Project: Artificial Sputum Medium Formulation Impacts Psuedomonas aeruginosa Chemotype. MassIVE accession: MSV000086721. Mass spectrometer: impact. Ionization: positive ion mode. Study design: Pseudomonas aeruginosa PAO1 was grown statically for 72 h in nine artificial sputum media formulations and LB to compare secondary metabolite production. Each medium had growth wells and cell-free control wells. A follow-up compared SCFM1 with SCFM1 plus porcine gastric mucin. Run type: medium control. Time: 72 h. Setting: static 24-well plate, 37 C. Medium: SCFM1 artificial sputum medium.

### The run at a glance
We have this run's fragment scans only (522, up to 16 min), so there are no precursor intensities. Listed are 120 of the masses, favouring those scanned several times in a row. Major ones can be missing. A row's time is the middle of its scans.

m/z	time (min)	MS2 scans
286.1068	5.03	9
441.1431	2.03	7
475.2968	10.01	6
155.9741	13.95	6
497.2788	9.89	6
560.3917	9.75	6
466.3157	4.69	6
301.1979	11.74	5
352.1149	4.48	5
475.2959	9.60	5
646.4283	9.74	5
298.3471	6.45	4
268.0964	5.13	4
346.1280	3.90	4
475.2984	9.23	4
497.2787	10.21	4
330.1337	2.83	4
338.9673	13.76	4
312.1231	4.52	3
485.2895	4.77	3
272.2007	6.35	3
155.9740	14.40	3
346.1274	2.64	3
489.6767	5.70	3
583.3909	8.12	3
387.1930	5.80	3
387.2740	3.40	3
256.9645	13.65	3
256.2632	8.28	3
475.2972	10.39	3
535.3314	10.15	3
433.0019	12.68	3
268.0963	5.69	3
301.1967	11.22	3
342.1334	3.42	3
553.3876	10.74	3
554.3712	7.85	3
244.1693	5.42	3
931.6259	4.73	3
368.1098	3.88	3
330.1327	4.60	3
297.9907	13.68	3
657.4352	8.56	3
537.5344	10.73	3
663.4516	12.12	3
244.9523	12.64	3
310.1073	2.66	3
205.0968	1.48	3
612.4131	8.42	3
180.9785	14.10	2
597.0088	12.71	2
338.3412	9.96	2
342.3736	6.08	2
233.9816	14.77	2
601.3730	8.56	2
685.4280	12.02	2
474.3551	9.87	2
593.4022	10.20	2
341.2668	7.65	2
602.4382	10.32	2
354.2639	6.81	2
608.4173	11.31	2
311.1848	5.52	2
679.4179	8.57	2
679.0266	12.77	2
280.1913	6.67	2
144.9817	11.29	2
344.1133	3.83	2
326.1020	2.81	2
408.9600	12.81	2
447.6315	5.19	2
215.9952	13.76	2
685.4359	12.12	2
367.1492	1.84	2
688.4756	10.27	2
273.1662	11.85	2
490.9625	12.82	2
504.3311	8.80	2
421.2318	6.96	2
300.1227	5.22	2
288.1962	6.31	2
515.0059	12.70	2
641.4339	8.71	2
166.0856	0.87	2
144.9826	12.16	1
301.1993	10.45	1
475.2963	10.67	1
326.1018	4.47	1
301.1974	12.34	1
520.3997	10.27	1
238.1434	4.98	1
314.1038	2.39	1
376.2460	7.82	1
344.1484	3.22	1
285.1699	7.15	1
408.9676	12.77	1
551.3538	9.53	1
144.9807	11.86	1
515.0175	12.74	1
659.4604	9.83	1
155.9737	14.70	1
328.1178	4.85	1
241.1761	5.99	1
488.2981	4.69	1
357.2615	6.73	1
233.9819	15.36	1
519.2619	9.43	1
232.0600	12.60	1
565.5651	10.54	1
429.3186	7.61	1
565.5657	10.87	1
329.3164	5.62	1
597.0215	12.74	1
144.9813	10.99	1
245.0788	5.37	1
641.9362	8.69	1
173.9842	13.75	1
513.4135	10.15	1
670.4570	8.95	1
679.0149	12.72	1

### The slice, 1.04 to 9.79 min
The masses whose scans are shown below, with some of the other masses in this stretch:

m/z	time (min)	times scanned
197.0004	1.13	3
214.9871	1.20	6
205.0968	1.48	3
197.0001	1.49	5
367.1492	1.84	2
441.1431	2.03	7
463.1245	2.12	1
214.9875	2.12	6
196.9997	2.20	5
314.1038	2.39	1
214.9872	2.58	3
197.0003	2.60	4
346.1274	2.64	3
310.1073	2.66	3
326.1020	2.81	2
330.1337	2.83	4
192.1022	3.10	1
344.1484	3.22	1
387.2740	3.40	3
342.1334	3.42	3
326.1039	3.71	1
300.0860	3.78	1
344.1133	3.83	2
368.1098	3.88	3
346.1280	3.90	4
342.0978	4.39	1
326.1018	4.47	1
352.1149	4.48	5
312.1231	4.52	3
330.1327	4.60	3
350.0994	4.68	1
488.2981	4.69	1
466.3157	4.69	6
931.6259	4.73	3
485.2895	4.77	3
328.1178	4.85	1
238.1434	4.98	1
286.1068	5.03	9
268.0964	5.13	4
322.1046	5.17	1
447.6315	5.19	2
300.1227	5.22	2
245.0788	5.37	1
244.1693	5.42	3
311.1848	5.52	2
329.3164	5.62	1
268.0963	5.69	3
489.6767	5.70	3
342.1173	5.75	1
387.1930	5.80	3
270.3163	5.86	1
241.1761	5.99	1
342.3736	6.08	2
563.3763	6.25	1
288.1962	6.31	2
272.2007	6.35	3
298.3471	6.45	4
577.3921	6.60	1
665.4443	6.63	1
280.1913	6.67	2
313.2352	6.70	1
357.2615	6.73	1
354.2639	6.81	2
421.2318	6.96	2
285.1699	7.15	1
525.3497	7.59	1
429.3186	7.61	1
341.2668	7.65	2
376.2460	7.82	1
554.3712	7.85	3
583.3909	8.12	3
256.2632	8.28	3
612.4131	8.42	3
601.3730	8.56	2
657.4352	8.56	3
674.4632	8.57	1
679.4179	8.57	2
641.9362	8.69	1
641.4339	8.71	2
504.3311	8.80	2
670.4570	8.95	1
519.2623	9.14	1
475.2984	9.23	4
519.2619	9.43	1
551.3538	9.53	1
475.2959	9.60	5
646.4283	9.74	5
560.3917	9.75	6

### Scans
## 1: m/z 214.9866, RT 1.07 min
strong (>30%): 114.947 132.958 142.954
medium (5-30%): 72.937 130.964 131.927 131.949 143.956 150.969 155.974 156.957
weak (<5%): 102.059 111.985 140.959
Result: Likely inorganic or metal-containing ion. Estimated probability 0.80.

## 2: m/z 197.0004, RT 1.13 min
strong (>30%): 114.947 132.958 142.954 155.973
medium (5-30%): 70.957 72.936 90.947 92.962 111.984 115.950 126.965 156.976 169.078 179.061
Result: Likely inorganic or metal-containing ion. Estimated probability 0.80.

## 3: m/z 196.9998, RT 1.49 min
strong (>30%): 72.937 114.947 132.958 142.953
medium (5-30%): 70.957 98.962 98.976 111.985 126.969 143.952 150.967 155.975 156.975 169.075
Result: Likely inorganic or metal-containing ion. Estimated probability 0.80.

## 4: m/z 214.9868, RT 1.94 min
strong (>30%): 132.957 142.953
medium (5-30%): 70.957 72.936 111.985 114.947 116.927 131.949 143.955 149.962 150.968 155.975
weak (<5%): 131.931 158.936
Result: Likely inorganic or metal-containing ion. Estimated probability 0.80.

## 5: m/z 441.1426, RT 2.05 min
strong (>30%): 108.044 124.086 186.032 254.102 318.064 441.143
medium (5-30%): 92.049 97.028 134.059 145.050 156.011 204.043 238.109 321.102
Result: Likely Cc1cc(C)nc(NS(=O)(=O)c2ccc(NC3OC(CO)C(O)C(O)C3O)cc2)n1 (C18H24N4O7S, [M+H]+). Estimated probability 0.77.
Structure candidates for C18H24N4O7S [M+H]+, most likely first: Cc1cc(C)nc(NS(=O)(=O)c2ccc(NC3OC(CO)C(O)C(O)C3O)cc2)n1: 0.77 | none of these: 0.23
Fragment ions: m/z 92.049 C6H6N+ | m/z 97.028 C5H5O2+ | m/z 108.044 C6H6NO+ | m/z 124.086 C6H10N3+ | m/z 134.059 C8H8NO+ | m/z 156.011 C6H6NO2S+ | m/z 254.102 C12H16NO5+ | m/z 318.064 C12H16NO7S+ | m/z 321.102 C14H17N4O3S+ | m/z 441.143 C18H25N4O7S+ precursor

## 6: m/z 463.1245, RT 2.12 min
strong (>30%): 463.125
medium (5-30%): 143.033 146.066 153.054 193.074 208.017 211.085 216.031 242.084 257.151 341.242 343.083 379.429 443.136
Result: Likely Cc1cc(C)nc(NS(=O)(=O)c2ccc(NC3OC(CO)C(O)C(O)C3O)cc2)n1 (C18H24N4O7S, [M+Na]+). Estimated probability 0.73. Likely class: Benzene and substituted derivatives. This ion alone may not settle the call.
Fragment ions: m/z 153.054 C8H9O3+ | m/z 242.084 C11H16NO3S+ | m/z 463.125 C18H24N4NaO7S+ precursor

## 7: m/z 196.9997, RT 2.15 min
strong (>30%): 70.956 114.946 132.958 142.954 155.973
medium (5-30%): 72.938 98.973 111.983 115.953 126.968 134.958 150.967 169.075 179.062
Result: Likely inorganic or metal-containing ion. Estimated probability 0.80.

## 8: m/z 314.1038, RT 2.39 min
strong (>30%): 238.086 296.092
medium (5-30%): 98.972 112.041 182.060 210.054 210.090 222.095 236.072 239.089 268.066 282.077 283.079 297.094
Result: Tentative composition C17H16NO5+. A better scan would help confirm this. Estimated probability 0.86.
Fragment ions: m/z 182.060 C12H8NO+ | m/z 210.054 C13H8NO2+ | m/z 210.090 C14H12NO+ | m/z 238.086 C15H12NO2+ (loss of C2H4O3) | m/z 282.077 C16H12NO4+ (loss of CH4O) | m/z 296.092 C17H14NO4+ (loss of H2O)

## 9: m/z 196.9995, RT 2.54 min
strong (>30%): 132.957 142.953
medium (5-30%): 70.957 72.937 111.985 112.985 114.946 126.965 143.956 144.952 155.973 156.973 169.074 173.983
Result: Likely inorganic or metal-containing ion. Estimated probability 0.80.

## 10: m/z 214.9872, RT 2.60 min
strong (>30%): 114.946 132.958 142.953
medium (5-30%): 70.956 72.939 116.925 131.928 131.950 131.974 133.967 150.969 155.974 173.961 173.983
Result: Likely inorganic or metal-containing ion. Estimated probability 0.80.

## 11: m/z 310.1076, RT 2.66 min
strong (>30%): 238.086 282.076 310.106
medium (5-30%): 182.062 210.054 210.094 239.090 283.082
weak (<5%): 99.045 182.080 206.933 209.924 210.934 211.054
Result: Tentative composition C18H16NO4+. Estimated probability 0.58.
Fragment ions: m/z 210.054 C13H8NO2+ | m/z 238.086 C15H12NO2+ (loss of C3H4O2) | m/z 282.076 C16H12NO4+ (loss of C2H4) | m/z 310.106 C18H16NO4+ precursor

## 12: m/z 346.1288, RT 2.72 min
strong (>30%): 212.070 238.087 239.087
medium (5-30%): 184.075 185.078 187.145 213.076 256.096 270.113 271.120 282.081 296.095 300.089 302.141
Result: Tentative composition C18H20NO6+. Estimated probability 0.55.
Structure candidates for C18H19NO6 [M+H]+, most likely first: COCCN1C(=O)C(=Cc2ccc(C(=O)O)cc2)C(C(=O)OC)=C1C: 0.14 | none of these: 0.86
Fragment ions: m/z 184.075 C12H10NO+ | m/z 212.070 C13H10NO2+ | m/z 238.087 C15H12NO2+ | m/z 256.096 C15H14NO3+ (loss of C3H6O3) | m/z 270.113 C16H16NO3+ (loss of C2H4O3)

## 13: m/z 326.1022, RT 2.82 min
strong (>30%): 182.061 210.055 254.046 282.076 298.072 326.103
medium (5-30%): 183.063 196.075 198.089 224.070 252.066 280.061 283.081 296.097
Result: Ion formula C18H16NO5+; adduct and structure open. A better scan would help confirm this. Estimated probability 0.94.
Fragment ions: m/z 182.061 C12H8NO+ | m/z 196.075 C13H10NO+ | m/z 210.055 C13H8NO2+ | m/z 224.070 C14H10NO2+ | m/z 252.066 C15H10NO3+ (loss of C3H6O2) | m/z 254.046 C14H8NO4+ (loss of C4H8O) | m/z 280.061 C16H10NO4+ (loss of C2H6O) | m/z 282.076 C16H12NO4+ (loss of C2H4O) | m/z 298.072 C16H12NO5+ (loss of C2H4) | m/z 326.103 C18H16NO5+ precursor

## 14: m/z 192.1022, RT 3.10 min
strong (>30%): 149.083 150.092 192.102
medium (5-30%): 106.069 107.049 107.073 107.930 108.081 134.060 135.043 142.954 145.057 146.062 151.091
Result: Ion formula C11H14NO2+; adduct and structure open. A better scan would help confirm this. Estimated probability 0.96.
Fragment ions: m/z 107.049 C7H7O+ (loss of C4H7NO) | m/z 108.081 C7H10N+ (loss of C4H4O2) | m/z 134.060 C8H8NO+ (loss of C3H6O) | m/z 135.043 C8H7O2+ (loss of C3H7N) | m/z 192.102 C11H14NO2+ precursor

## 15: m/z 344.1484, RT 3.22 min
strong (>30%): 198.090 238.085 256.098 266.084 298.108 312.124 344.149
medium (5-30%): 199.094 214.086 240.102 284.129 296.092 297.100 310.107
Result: Likely formula C19H21NO5 ([M+H]+, ion C19H22NO5+). Estimated probability 0.75.
Fragment ions: m/z 198.090 C13H12NO+ | m/z 214.086 C13H12NO2+ | m/z 238.085 C15H12NO2+ | m/z 240.102 C15H14NO2+ | m/z 256.098 C15H14NO3+ (loss of C4H8O2) | m/z 284.129 C17H18NO3+ (loss of C2H4O2) | m/z 296.092 C17H14NO4+ | m/z 298.108 C17H16NO4+ (loss of C2H6O) | m/z 310.107 C18H16NO4+ | m/z 312.124 C18H18NO4+ (loss of CH4O) | m/z 344.149 C19H22NO5+ precursor

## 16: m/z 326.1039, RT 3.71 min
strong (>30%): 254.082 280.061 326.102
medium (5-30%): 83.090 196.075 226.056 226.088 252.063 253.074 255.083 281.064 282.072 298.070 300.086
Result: Tentative composition C18H16NO5+. A better scan would help confirm this. Estimated probability 0.65.
Fragment ions: m/z 196.075 C13H10NO+ | m/z 252.063 C15H10NO3+ (loss of C3H6O2) | m/z 254.082 C15H12NO3+ (loss of C3H4O2) | m/z 280.061 C16H10NO4+ (loss of C2H6O) | m/z 298.070 C16H12NO5+ (loss of C2H4) | m/z 300.086 C16H14NO5+ (loss of C2H2) | m/z 326.102 C18H16NO5+ precursor

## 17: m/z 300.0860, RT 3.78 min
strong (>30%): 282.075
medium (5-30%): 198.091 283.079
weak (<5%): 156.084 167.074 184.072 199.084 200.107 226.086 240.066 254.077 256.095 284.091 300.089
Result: Ion formula C16H14NO5+; adduct and structure open. Estimated probability 0.93.
Fragment ions: m/z 198.091 C13H12NO+ | m/z 240.066 C14H10NO3+ (loss of C2H4O2) | m/z 282.075 C16H12NO4+ (loss of H2O) | m/z 300.089 C16H14NO5+ precursor

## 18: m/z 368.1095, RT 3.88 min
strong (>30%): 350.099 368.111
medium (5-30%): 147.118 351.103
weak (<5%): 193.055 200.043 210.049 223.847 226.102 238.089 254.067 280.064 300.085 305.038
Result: Tentative composition C18H19NNaO6+. Estimated probability 0.53.
Fragment ions: m/z 254.067 C11H12NO6+ | m/z 350.099 C18H17NNaO5+ (loss of H2O) | m/z 368.111 C18H19NNaO6+ precursor

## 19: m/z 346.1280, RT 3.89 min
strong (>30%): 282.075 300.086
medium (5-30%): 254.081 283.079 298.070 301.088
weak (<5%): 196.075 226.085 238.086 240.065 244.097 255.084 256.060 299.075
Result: Likely formula C18H19NO6 ([M+H]+, ion C18H20NO6+). Estimated probability 0.86.
Fragment ions: m/z 254.081 C15H12NO3+ (loss of C3H8O3) | m/z 282.075 C16H12NO4+ | m/z 298.070 C16H12NO5+ | m/z 300.086 C16H14NO5+ (loss of C2H6O)

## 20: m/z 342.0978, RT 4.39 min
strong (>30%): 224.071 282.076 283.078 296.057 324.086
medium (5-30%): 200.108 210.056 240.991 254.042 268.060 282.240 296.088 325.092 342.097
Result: Likely formula C18H15NO6 ([M+H]+, ion C18H16NO6+). Estimated probability 0.90.
Fragment ions: m/z 224.071 C14H10NO2+ | m/z 268.060 C15H10NO4+ (loss of C3H6O2) | m/z 282.076 C16H12NO4+ (loss of C2H4O2) | m/z 296.057 C16H10NO5+ (loss of C2H6O) | m/z 324.086 C18H14NO5+ (loss of H2O) | m/z 342.097 C18H16NO6+ precursor

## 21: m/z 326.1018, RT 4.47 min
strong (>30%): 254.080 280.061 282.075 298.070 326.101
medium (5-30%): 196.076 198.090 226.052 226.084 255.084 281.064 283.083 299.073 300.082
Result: Tentative composition C18H16NO5+. Estimated probability 0.72.
Fragment ions: m/z 196.076 C13H10NO+ | m/z 198.090 C13H12NO+ | m/z 254.080 C15H12NO3+ (loss of C3H4O2) | m/z 280.061 C16H10NO4+ (loss of C2H6O) | m/z 282.075 C16H12NO4+ (loss of C2H4O) | m/z 298.070 C16H12NO5+ (loss of C2H4) | m/z 326.101 C18H16NO5+ precursor

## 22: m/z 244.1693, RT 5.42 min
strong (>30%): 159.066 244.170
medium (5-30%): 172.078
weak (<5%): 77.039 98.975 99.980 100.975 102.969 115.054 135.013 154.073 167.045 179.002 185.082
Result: Likely formula C16H21NO ([M+H]+, ion C16H22NO+). Estimated probability 0.93.
Structure candidates for C16H21NO [M+H]+, most likely first: 2-(5-methylhexyl)-1H-quinolin-4-one, CC(C)CCCCc1cc(=O)c2ccccc2[nH]1: 0.17 | HHQ, CCCCCCCc1cc(=O)c2ccccc2[nH]1: 0.10 | none of these: 0.73
Fragment ions: m/z 77.039 C6H5+ | m/z 115.054 C9H7+ | m/z 244.170 C16H22NO+ precursor

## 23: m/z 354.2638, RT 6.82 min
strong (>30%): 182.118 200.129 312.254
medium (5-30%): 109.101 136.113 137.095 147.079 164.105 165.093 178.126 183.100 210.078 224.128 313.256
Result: Ion formula C20H36NO4+; adduct and structure open. Estimated probability 1.00.
Fragment ions: m/z 109.101 C8H13+ | m/z 136.113 C9H14N+ | m/z 137.095 C9H13O+ | m/z 147.079 C10H11O+ | m/z 164.105 C10H14NO+ | m/z 182.118 C10H16NO2+ | m/z 183.100 C10H15O3+ | m/z 200.129 C10H18NO3+ | m/z 224.128 C12H18NO3+ | m/z 312.254 C18H34NO3+ (loss of C2H2O)

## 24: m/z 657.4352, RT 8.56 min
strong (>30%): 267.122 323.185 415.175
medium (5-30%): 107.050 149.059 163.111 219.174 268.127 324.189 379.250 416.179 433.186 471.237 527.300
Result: [M+H]+ of C39H60O8; best candidate, uncertain: CC(C)(C)c1cc(CCC(=O)OCC(CO)(CO)COC(=O)CCc2cc(C(C)(C)C)c(O)c(C(C)(C)C)c2)cc(C(C)(C)C)c1O. Estimated probability 0.65.
Structure candidates for C39H60O8 [M+H]+, most likely first: CC(C)(C)c1cc(CCC(=O)OCC(CO)(CO)COC(=O)CCc2cc(C(C)(C)C)c(O)c(C(C)(C)C)c2)cc(C(C)(C)C)c1O: 0.65 | CC(C)(C)c1cc(CCC(=O)OCC(C)(COC(=O)CCc2cc(C(C)(C)C)c(O)c(C(C)(C)C)c2)C(O)O)cc(C(C)(C)C)c1O: 0.07 | none of these: 0.28
Fragment ions: m/z 107.050 C7H7O+ | m/z 149.059 C9H9O2+ | m/z 163.111 C11H15O+ | m/z 219.174 C15H23O+ | m/z 267.122 C14H19O5+ | m/z 323.185 C18H27O5+ | m/z 379.250 C22H35O5+ | m/z 415.175 C23H27O7+ | m/z 433.186 C23H29O8+ | m/z 471.237 C27H35O7+ | m/z 527.300 C31H43O7+

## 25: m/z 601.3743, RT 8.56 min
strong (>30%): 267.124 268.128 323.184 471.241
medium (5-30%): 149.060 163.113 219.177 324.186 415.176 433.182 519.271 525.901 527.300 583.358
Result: Likely formula C35H52O8 ([M+H]+, ion C35H53O8+). Estimated probability 0.75. Likely class: Benzene and substituted derivatives.
Structure candidates for C35H52O8 [M+H]+, most likely first: CC(C)(C)c1cc(CCC(=O)OCC(CO)(CO)COC(=O)CCc2cc(C(C)(C)C)c(O)c(C(C)(C)C)c2)ccc1O (in silico): 0.12 | none of these: 0.88
Fragment ions: m/z 149.060 C9H9O2+ | m/z 267.124 C14H19O5+ | m/z 323.184 C18H27O5+ | m/z 415.176 C23H27O7+ | m/z 433.182 C23H29O8+ | m/z 527.300 C31H43O7+ (loss of C4H10O) | m/z 583.358 C35H51O7+ (loss of H2O)

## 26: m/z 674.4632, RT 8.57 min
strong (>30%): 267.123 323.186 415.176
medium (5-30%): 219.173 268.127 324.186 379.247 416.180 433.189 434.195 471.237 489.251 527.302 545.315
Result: Appears at about the same time as scan 24, and the two masses fit one molecule, C39H60O8, as [M+H]+ there and [M+NH4]+ here. Likely CC(C)(C)c1cc(CCC(=O)OCC(CO)(CO)COC(=O)CCc2cc(C(C)(C)C)c(O)c(C(C)(C)C)c2)cc(C(C)(C)C)c1O (C39H60O8, [M+NH4]+). Estimated probability 0.77.
Structure candidates for C39H60O8 [M+NH4]+, most likely first: CC(C)(C)c1cc(CCC(=O)OCC(CO)(CO)COC(=O)CCc2cc(C(C)(C)C)c(O)c(C(C)(C)C)c2)cc(C(C)(C)C)c1O: 0.77 | none of these: 0.23
Fragment ions: m/z 219.173 C15H23O+ | m/z 267.123 C14H19O5+ | m/z 323.186 C18H27O5+ | m/z 379.247 C22H35O5+ | m/z 489.251 C27H37O8+

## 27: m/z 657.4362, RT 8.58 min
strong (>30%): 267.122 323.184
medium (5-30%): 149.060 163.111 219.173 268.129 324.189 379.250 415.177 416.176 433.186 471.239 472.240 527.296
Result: Elutes with scan 26, and the two masses fit one molecule, C39H60O8, as [M+NH4]+ there and [M+H]+ here. [M+H]+ of C39H60O8; best candidate, uncertain: CC(C)(C)c1cc(CCC(=O)OCC(CO)(CO)COC(=O)CCc2cc(C(C)(C)C)c(O)c(C(C)(C)C)c2)cc(C(C)(C)C)c1O. Estimated probability 0.64. Likely class: Benzene and substituted derivatives.
Structure candidates for C39H60O8 [M+H]+, most likely first: CC(C)(C)c1cc(CCC(=O)OCC(CO)(CO)COC(=O)CCc2cc(C(C)(C)C)c(O)c(C(C)(C)C)c2)cc(C(C)(C)C)c1O: 0.64 | CC(C)(C)c1cc(CCC(=O)OCC(C)(COC(=O)CCc2cc(C(C)(C)C)c(O)c(C(C)(C)C)c2)C(O)O)cc(C(C)(C)C)c1O: 0.07 | none of these: 0.29
Fragment ions: m/z 149.060 C9H9O2+ | m/z 163.111 C11H15O+ | m/z 219.173 C15H23O+ | m/z 267.122 C14H19O5+ | m/z 323.184 C18H27O5+ | m/z 379.250 C22H35O5+ | m/z 415.177 C23H27O7+ | m/z 433.186 C23H29O8+ | m/z 471.239 C27H35O7+ | m/z 527.296 C31H43O7+

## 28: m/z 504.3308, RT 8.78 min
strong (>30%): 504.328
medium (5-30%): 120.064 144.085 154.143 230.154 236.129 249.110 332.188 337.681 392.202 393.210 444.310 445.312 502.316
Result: Likely formula C27H47NO6 ([M+Na]+, ion C27H47NNaO6+). A better scan would help confirm this. Estimated probability 0.85.
Fragment ions: m/z 120.064 C4H10NO3+ | m/z 230.154 C15H20NO+ | m/z 236.129 C13H18NO3+ | m/z 392.202 C19H31NNaO6+ | m/z 504.328 C27H47NNaO6+ precursor

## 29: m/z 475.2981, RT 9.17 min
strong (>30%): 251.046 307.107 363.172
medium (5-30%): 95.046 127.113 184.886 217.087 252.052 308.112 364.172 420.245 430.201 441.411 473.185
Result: Likely formula C28H43O4P ([M+H]+, ion C28H44O4P+). Estimated probability 0.88. Likely class: Organic phosphoric acids and derivatives.
Fragment ions: m/z 251.046 C12H12O4P+ | m/z 307.107 C16H20O4P+ | m/z 363.172 C20H28O4P+

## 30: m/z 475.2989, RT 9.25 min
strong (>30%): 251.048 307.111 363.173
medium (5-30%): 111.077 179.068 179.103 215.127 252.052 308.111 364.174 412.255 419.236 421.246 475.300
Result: Likely formula C28H43O4P ([M+H]+, ion C28H44O4P+). Estimated probability 0.87. Likely class: Organic phosphoric acids and derivatives.
Fragment ions: m/z 307.111 C16H20O4P+ | m/z 363.173 C20H28O4P+ | m/z 419.236 C24H36O4P+ (loss of C4H8) | m/z 475.300 C28H44O4P+ precursor

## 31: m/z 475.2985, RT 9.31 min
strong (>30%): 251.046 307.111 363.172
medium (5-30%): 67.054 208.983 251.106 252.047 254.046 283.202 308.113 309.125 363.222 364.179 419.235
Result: Likely formula C28H43O4P ([M+H]+, ion C28H44O4P+). Estimated probability 0.88.
Fragment ions: m/z 67.054 C5H7+ | m/z 251.046 C12H12O4P+ | m/z 283.202 C13H32O4P+ | m/z 307.111 C16H20O4P+ | m/z 309.125 C16H22O4P+ | m/z 363.172 C20H28O4P+ | m/z 419.235 C24H36O4P+ (loss of C4H8)

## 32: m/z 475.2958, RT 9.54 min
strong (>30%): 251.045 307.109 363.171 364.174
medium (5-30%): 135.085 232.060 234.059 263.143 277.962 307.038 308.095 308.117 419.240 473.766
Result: Likely formula C28H43O4P ([M+H]+, ion C28H44O4P+). Estimated probability 0.88. Likely class: Organic phosphoric acids and derivatives.
Fragment ions: m/z 251.045 C12H12O4P+ | m/z 307.109 C16H20O4P+ | m/z 363.171 C20H28O4P+

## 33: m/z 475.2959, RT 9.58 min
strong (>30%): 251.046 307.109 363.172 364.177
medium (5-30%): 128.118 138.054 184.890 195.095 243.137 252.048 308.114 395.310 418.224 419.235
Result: Likely formula C28H43O4P ([M+H]+, ion C28H44O4P+). Estimated probability 0.88. Likely class: Organic phosphoric acids and derivatives.
Fragment ions: m/z 251.046 C12H12O4P+ | m/z 307.109 C16H20O4P+ | m/z 363.172 C20H28O4P+ | m/z 419.235 C24H36O4P+ (loss of C4H8)

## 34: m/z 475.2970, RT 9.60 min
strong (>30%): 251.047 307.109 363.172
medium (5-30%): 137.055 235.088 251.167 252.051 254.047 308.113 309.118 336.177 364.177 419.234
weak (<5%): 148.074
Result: Likely formula C28H43O4P ([M+H]+, ion C28H44O4P+). Estimated probability 0.87.
Fragment ions: m/z 307.109 C16H20O4P+ | m/z 363.172 C20H28O4P+ | m/z 419.234 C24H36O4P+ (loss of C4H8)

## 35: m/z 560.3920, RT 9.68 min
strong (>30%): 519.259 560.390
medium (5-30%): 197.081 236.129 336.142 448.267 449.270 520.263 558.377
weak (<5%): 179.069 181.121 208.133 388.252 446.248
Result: Tentative composition C33H54NO6+. A better scan would help confirm this.

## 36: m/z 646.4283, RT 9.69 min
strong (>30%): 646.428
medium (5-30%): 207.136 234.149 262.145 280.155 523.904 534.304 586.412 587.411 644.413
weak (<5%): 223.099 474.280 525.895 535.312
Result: Tentative composition C35H61NNaO8+. A better scan would help confirm this. Estimated probability 0.75.
Fragment ions: m/z 234.149 C14H20NO2+ | m/z 262.145 C15H20NO3+ | m/z 280.155 C15H22NO4+ | m/z 474.280 C25H41NNaO6+ | m/z 534.304 C27H45NNaO8+ | m/z 586.412 C35H56NO6+ | m/z 646.428 C35H61NNaO8+ precursor

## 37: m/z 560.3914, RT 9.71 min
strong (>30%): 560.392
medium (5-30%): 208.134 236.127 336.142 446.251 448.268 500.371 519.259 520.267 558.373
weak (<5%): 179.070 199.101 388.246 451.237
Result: Tentative composition C33H54NO6+. A better scan would help confirm this. Estimated probability 0.75.
Fragment ions: m/z 179.070 C10H11O3+ | m/z 208.134 C12H18NO2+ | m/z 236.127 C13H18NO3+ | m/z 336.142 C17H22NO6+ | m/z 388.246 C23H34NO4+ | m/z 446.251 C25H36NO6+ | m/z 448.268 C25H38NO6+ | m/z 500.371 C31H50NO4+ (loss of C2H4O2) | m/z 560.392 C33H54NO6+ precursor

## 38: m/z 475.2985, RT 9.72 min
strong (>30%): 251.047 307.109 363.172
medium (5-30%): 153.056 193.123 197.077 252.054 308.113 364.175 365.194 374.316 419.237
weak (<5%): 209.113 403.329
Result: Likely formula C28H43O4P ([M+H]+, ion C28H44O4P+). Estimated probability 0.87. Likely class: Organic phosphoric acids and derivatives.
Fragment ions: m/z 307.109 C16H20O4P+ | m/z 363.172 C20H28O4P+

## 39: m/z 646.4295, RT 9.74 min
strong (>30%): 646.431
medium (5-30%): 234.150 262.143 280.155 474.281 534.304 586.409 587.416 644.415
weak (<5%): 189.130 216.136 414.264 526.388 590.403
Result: Tentative composition C35H61NNaO8+. Estimated probability 0.69.
Fragment ions: m/z 234.150 C14H20NO2+ | m/z 280.155 C15H22NO4+ | m/z 414.264 C23H37NNaO4+ | m/z 474.281 C25H41NNaO6+ | m/z 534.304 C27H45NNaO8+ | m/z 646.431 C35H61NNaO8+ precursor

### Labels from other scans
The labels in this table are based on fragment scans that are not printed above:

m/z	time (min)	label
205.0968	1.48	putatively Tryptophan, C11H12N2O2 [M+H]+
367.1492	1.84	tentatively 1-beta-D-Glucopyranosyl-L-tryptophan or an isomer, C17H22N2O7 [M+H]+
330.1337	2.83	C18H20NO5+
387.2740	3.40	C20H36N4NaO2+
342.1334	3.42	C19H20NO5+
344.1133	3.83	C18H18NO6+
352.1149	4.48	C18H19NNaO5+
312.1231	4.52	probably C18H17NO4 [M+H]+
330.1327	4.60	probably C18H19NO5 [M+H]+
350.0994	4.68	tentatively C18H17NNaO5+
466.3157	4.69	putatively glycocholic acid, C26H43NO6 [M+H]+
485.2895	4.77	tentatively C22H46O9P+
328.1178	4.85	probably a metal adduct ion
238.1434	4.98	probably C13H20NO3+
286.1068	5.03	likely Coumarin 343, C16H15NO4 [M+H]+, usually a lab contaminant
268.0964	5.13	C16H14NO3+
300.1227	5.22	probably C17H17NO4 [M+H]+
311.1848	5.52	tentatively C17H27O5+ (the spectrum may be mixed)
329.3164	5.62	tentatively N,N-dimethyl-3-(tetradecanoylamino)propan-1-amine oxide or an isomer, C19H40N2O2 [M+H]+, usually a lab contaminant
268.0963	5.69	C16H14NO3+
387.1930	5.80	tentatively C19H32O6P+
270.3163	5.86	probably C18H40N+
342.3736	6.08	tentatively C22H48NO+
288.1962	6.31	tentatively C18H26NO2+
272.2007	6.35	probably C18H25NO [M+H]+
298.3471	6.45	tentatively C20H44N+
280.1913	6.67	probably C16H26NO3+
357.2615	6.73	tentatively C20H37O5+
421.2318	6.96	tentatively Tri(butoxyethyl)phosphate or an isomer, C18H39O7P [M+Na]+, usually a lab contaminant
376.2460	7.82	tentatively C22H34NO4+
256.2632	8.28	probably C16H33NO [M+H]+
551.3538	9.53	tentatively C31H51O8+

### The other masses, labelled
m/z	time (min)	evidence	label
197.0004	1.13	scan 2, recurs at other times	probably an inorganic or metal-containing ion (perhaps background, or a peak's tail)
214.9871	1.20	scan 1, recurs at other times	probably an inorganic or metal-containing ion (perhaps background, or a peak's tail)
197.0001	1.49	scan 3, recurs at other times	probably an inorganic or metal-containing ion (perhaps background, or a peak's tail)
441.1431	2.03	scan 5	likely Cc1cc(C)nc(NS(=O)(=O)c2ccc(NC3OC(CO)C(O)C(O)C3O)cc2)n1, C18H24N4O7S [M+H]+
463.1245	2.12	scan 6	likely Cc1cc(C)nc(NS(=O)(=O)c2ccc(NC3OC(CO)C(O)C(O)C3O)cc2)n1, C18H24N4O7S [M+Na]+
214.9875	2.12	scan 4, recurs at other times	probably an inorganic or metal-containing ion (perhaps background, or a peak's tail)
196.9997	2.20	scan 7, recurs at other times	probably an inorganic or metal-containing ion (perhaps background, or a peak's tail)
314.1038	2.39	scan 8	tentatively C17H16NO5+
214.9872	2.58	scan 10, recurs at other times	probably an inorganic or metal-containing ion (perhaps background, or a peak's tail)
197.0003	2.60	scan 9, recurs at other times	probably an inorganic or metal-containing ion (perhaps background, or a peak's tail)
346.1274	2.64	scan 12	tentatively C18H20NO6+
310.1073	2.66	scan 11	tentatively C18H16NO4+
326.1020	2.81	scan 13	probably C18H16NO5+
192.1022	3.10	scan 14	probably C11H14NO2+
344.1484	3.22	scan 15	probably C19H21NO5 [M+H]+
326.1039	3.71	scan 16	tentatively C18H16NO5+
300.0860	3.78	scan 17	C16H14NO5+
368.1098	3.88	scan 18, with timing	probably [M+Na]+ of the molecule that gives 346.1280 (C18H19NO6)
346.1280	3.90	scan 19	probably C18H19NO6 [M+H]+
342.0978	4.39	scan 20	probably C18H15NO6 [M+H]+
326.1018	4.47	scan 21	tentatively C18H16NO5+
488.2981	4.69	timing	probably [M+Na]+ of the molecule that gives 466.3157 (putatively glycocholic acid)
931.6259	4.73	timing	probably [2M+H]+ of the molecule that gives 466.3157 (putatively glycocholic acid)
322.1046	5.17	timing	probably [M+Na]+ of the molecule that gives 300.1227 (C17H17NO4)
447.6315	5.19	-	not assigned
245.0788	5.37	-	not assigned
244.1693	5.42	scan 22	probably C16H21NO [M+H]+
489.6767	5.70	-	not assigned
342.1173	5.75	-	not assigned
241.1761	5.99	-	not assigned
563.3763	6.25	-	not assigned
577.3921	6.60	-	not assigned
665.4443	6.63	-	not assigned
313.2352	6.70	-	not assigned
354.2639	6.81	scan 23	C20H36NO4+
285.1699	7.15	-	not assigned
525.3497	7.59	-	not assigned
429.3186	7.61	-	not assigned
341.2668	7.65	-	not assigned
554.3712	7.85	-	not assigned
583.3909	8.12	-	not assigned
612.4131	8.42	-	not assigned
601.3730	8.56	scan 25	probably C35H52O8 [M+H]+
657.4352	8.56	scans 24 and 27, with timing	probably [M+H]+ of the molecule that gives 674.4632 (C39H60O8), usually a lab contaminant
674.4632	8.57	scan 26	likely CC(C)(C)c1cc(CCC(=O)OCC(CO)(CO)COC(=O)CCc2cc(C(C)(C)C)c(O)c(C(C)(C)C)c2)cc(C(C)(C)C)c1O, C39H60O8 [M+NH4]+, usually a lab contaminant
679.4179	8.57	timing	probably [M+Na]+ of the molecule that gives 674.4632 (C39H60O8), usually a lab contaminant
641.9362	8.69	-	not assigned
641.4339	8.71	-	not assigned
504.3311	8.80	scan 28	probably C27H47NO6 [M+Na]+
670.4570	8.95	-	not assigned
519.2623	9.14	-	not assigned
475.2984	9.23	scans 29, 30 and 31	probably C28H43O4P [M+H]+
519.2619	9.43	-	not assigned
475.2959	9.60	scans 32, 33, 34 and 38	probably C28H43O4P [M+H]+
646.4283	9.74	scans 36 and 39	tentatively C35H61NNaO8+
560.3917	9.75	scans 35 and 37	tentatively C33H54NO6+

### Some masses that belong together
- At 3.90 min, 2 masses probably come from one molecule, C18H19NO6: 346.1280 [M+H]+ and 368.1098 [M+Na]+.
- At 4.69 min, 3 masses probably come from one molecule, putatively glycocholic acid (C26H43NO6): 466.3157 [M+H]+, 488.2981 [M+Na]+ and 931.6259 [2M+H]+.
- At 5.22 min, 2 masses probably come from one molecule, C17H17NO4: 300.1227 [M+H]+ and 322.1046 [M+Na]+.
- At 8.57 min, 3 masses probably come from one molecule, likely CC(C)(C)c1cc(CCC(=O)OCC(CO)(CO)COC(=O)CCc2cc(C(C)(C)C)c(O)c(C(C)(C)C)c2)cc(C(C)(C)C)c1O (C39H60O8), usually a lab contaminant: 674.4632 [M+NH4]+, 657.4352 [M+H]+ and 679.4179 [M+Na]+.